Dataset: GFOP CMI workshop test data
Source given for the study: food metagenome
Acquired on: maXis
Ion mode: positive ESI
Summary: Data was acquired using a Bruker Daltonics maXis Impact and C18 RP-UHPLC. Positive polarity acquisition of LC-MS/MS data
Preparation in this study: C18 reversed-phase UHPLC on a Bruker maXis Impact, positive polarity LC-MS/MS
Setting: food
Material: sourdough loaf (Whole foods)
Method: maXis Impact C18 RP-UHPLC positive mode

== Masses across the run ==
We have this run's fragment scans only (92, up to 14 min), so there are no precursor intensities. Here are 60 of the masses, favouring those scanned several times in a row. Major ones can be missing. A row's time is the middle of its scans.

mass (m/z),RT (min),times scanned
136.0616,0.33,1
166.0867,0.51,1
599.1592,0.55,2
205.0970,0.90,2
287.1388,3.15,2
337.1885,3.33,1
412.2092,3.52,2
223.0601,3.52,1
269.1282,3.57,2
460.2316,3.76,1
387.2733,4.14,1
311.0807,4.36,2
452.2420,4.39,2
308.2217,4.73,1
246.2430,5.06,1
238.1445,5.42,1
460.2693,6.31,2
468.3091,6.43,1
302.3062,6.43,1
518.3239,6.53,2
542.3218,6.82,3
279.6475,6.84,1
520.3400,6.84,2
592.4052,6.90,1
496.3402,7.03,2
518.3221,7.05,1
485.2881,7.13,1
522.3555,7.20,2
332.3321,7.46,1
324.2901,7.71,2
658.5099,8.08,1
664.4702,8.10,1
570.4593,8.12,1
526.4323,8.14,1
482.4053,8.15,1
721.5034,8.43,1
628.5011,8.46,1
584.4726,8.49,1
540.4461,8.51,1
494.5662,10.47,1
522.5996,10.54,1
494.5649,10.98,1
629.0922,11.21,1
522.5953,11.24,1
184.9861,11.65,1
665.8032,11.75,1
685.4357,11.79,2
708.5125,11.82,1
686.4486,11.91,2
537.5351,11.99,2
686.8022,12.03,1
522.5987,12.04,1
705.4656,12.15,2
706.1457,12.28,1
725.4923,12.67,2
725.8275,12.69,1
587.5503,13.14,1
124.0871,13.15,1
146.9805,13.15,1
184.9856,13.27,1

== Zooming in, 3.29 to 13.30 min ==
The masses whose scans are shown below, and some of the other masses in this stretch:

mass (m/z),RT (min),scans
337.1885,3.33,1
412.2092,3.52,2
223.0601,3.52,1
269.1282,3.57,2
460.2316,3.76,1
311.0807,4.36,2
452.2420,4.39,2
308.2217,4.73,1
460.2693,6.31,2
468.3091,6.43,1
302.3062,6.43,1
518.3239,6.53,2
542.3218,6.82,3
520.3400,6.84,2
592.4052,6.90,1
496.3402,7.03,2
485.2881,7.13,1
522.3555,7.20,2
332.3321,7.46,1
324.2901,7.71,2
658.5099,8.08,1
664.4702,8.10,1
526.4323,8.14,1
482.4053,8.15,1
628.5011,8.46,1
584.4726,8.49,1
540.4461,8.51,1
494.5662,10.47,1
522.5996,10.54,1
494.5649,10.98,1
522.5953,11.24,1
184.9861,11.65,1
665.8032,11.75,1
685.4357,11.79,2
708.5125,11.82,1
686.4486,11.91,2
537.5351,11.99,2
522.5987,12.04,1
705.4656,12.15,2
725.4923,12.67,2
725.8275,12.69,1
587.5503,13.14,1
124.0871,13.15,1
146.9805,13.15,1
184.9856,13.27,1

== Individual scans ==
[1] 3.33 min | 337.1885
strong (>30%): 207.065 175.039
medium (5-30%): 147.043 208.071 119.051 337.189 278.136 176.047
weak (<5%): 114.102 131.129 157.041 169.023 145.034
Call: [M+H]+ of C16H24N4O4; best candidate, uncertain: Sinapoylagmatine, COc1cc(C=CC(=O)NCCCCN=C(N)N)cc(OC)c1O. (p = 0.66). Likely class: Cinnamic acids and derivatives.
Structure candidates for C16H24N4O4 [M+H]+, most likely first: 66% Sinapoylagmatine, COc1cc(C=CC(=O)NCCCCN=C(N)N)cc(OC)c1O; 34% not listed

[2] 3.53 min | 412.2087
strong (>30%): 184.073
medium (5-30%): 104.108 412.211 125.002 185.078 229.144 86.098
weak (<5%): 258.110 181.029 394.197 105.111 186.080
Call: Tentatively the lipid LPC 9:1;O (C17H34NO8P, [M+H]+). (p = 0.51)

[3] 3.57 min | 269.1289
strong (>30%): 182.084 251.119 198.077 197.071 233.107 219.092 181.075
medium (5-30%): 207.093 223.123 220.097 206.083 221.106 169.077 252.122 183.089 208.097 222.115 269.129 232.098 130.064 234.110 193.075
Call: Precursor loses H2O to 251.119, 2 H2O to 233.107, CH2O2 to 223.123. [M+H]+ of C16H16N2O2; a weak lead is 5-(9H-pyrido[3,4-b]indol-1-yl)pent-2-ene-1,5-diol, OCC=CCC(O)c1nccc2c1[nH]c1ccccc12 or something close to it. (p = 0.50).
Structure candidates for C16H16N2O2 [M+H]+, most likely first: 40% 5-(9H-pyrido[3,4-b]indol-1-yl)pent-2-ene-1,5-diol, OCC=CCC(O)c1nccc2c1[nH]c1ccccc12; 8% [(2R,5S)-5-(9H-pyrido[3,4-b]indol-1-yl)oxolan-2-yl]methanol, OCC1CCC(c2nccc3c2[nH]c2ccccc23)O1; 4% C=C(CO)CC(O)c1nccc2c1[nH]c1ccccc12 (in silico); 48% not listed

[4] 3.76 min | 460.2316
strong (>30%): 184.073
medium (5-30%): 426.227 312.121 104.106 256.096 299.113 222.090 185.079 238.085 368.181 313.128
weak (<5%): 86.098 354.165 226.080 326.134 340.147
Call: Fragments with one fitting formula: 104.106 C5H14NO+. Possible markers: 104.106 (choline). Tentative formulas, best first: C23H35NNaO7+, score 0.12. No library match.

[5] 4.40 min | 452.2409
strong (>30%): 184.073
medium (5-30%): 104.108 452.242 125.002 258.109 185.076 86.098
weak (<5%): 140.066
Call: Tentatively the lipid LPC 12:2;O (C20H38NO8P, [M+H]+). (p = 0.80)

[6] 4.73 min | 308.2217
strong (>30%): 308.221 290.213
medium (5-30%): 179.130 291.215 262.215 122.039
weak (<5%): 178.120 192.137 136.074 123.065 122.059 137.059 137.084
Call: Precursor loses H2O to 290.213. Ion formula probably C18H30NO3+. The call may need more than this one scan. (p = 0.76)

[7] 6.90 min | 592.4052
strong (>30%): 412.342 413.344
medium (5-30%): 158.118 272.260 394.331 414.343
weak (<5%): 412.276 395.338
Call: Precursor loses C6H12O6 to 412.342. Ion formula probably C30H58NO10+. (p = 0.59)

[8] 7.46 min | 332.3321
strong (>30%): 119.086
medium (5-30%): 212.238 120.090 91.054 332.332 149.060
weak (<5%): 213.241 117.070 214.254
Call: [M]+ of C23H42N; probably dodecyl-[(4-ethylphenyl)methyl]-dimethylazanium, CCCCCCCCCCCC[N+](C)(C)Cc1ccc(CC)cc1 or a near isomer. (p = 0.72) Likely class: Benzene and substituted derivatives.

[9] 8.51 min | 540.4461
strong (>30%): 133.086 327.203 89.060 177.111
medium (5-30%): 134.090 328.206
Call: [M+NH4]+ of C28H58O8; a weak lead is CCCCCCCCCCCCCCOCCOCCOCCOCCOCCOCCOCCO or something close to it. (p = 0.59) Likely class: Organooxygen compounds.

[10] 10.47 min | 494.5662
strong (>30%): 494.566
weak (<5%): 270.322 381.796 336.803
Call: Ion formula probably C34H72N+.

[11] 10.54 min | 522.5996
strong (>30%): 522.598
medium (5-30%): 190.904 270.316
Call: Ion formula probably C36H76N+. A better scan would help confirm this.

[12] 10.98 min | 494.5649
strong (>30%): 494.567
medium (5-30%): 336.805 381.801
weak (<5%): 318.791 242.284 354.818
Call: Reads as inorganic or metal-containing ion. (p = 0.80)

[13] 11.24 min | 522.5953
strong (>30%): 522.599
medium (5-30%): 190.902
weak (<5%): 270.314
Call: Ion formula probably C36H76N+. A better scan would help confirm this.

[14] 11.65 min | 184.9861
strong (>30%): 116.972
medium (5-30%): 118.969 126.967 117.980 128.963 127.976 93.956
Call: Reads as inorganic or metal-containing ion. (p = 0.80)

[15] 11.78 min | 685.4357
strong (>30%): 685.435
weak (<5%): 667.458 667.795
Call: Composition C42H63NaO4P+; not identified further. This ion alone may not settle the call.

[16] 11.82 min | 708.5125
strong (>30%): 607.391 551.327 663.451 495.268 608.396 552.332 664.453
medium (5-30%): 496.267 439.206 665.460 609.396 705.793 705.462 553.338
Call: Tentative formulas, best first: C44H71NO4P+, score 0.11. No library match.

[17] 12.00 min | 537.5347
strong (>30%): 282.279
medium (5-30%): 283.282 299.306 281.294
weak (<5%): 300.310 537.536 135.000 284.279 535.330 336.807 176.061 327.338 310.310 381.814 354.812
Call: [M+H]+ of C34H68N2O2; a weak lead is N-[2-(hexadecanoylamino)ethyl]hexadecanamide, CCCCCCCCCCCCCCCC(=O)NCCNC(=O)CCCCCCCCCCCCCCC or something close to it. (p = 0.68)

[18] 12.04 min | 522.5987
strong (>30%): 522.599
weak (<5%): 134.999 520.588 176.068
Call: Ion formula probably C36H76N+.

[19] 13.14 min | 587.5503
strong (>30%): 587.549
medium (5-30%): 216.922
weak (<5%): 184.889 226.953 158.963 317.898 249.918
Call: Reads as inorganic or metal-containing ion. (p = 0.80)

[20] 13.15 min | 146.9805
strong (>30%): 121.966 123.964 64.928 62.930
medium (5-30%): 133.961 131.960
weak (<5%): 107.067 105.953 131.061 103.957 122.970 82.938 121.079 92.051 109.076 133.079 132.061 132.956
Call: Reads as inorganic or metal-containing ion. (p = 0.80)

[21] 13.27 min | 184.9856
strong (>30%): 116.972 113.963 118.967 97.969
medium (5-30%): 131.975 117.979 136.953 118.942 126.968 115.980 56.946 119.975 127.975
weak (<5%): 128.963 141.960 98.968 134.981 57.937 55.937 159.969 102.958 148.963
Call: Reads as inorganic or metal-containing ion. (p = 0.80)

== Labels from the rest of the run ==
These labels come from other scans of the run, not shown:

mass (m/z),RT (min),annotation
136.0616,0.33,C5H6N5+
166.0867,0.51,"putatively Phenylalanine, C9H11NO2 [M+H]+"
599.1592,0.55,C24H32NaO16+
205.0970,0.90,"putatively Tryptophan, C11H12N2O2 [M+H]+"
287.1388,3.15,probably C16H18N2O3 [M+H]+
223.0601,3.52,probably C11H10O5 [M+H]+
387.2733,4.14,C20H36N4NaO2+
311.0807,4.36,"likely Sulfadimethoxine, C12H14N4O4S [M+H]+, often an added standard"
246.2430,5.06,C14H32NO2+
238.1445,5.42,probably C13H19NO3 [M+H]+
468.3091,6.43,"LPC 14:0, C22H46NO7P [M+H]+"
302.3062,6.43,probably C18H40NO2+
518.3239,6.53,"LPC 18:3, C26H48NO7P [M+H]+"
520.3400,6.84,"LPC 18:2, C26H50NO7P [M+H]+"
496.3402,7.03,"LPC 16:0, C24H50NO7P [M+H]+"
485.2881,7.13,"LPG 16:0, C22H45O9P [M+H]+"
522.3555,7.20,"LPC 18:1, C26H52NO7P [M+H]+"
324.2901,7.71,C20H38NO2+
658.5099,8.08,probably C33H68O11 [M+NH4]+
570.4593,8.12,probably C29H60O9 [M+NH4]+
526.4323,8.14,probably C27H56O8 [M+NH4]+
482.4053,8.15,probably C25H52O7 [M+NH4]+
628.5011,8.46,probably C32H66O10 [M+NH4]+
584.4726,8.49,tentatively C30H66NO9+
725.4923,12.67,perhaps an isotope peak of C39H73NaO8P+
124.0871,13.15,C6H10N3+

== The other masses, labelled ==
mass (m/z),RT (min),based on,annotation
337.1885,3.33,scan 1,"tentatively Sinapoylagmatine, C16H24N4O4 [M+H]+"
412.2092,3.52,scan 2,"tentatively LPC 9:1;O, C17H34NO8P [M+H]+"
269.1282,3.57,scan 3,"tentatively 5-(9H-pyrido[3,4-b]indol-1-yl)pent-2-ene-1,5-diol or an isomer, C16H16N2O2 [M+H]+"
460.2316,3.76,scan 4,unlabelled
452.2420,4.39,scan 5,"tentatively LPC 12:2;O, C20H38NO8P [M+H]+"
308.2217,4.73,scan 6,tentatively C18H30NO3+
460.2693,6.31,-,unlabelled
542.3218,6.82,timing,probably [M+Na]+ of the molecule that gives 520.3400 (LPC 18:2)
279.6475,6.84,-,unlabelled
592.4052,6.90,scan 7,tentatively C30H58NO10+
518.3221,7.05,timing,probably [M+Na]+ of the molecule that gives 496.3402 (LPC 16:0)
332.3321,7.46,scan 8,"likely dodecyl-[(4-ethylphenyl)methyl]-dimethylazanium or an isomer, C23H42N [M]+, usually a lab contaminant"
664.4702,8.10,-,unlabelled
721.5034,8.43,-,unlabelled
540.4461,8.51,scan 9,"tentatively CCCCCCCCCCCCCCOCCOCCOCCOCCOCCOCCOCCO or an isomer, C28H58O8 [M+NH4]+, usually a lab contaminant"
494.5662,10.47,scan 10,tentatively C34H72N+
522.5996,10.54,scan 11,tentatively C36H76N+
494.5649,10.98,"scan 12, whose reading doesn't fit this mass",unlabelled
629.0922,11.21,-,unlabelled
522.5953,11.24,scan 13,tentatively C36H76N+
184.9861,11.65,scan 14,probably an inorganic or metal-containing ion
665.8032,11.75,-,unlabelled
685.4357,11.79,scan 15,probably C42H63NaO4P+
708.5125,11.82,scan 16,unlabelled
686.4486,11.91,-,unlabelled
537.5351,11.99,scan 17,"tentatively N-[2-(hexadecanoylamino)ethyl]hexadecanamide or an isomer, C34H68N2O2 [M+H]+, usually a lab contaminant"
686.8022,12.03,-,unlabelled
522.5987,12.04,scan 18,tentatively C36H76N+
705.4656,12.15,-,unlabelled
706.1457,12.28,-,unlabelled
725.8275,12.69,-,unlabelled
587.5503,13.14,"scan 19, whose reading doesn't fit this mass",unlabelled
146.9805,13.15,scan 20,probably an inorganic or metal-containing ion
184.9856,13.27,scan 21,probably an inorganic or metal-containing ion

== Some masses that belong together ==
- At 6.84 min, 2 masses probably come from one molecule, LPC 18:2 (C26H50NO7P): 520.3400 [M+H]+ and 542.3218 [M+Na]+.
- At 7.03 min, 2 masses probably come from one molecule, LPC 16:0 (C24H50NO7P): 496.3402 [M+H]+ and 518.3221 [M+Na]+.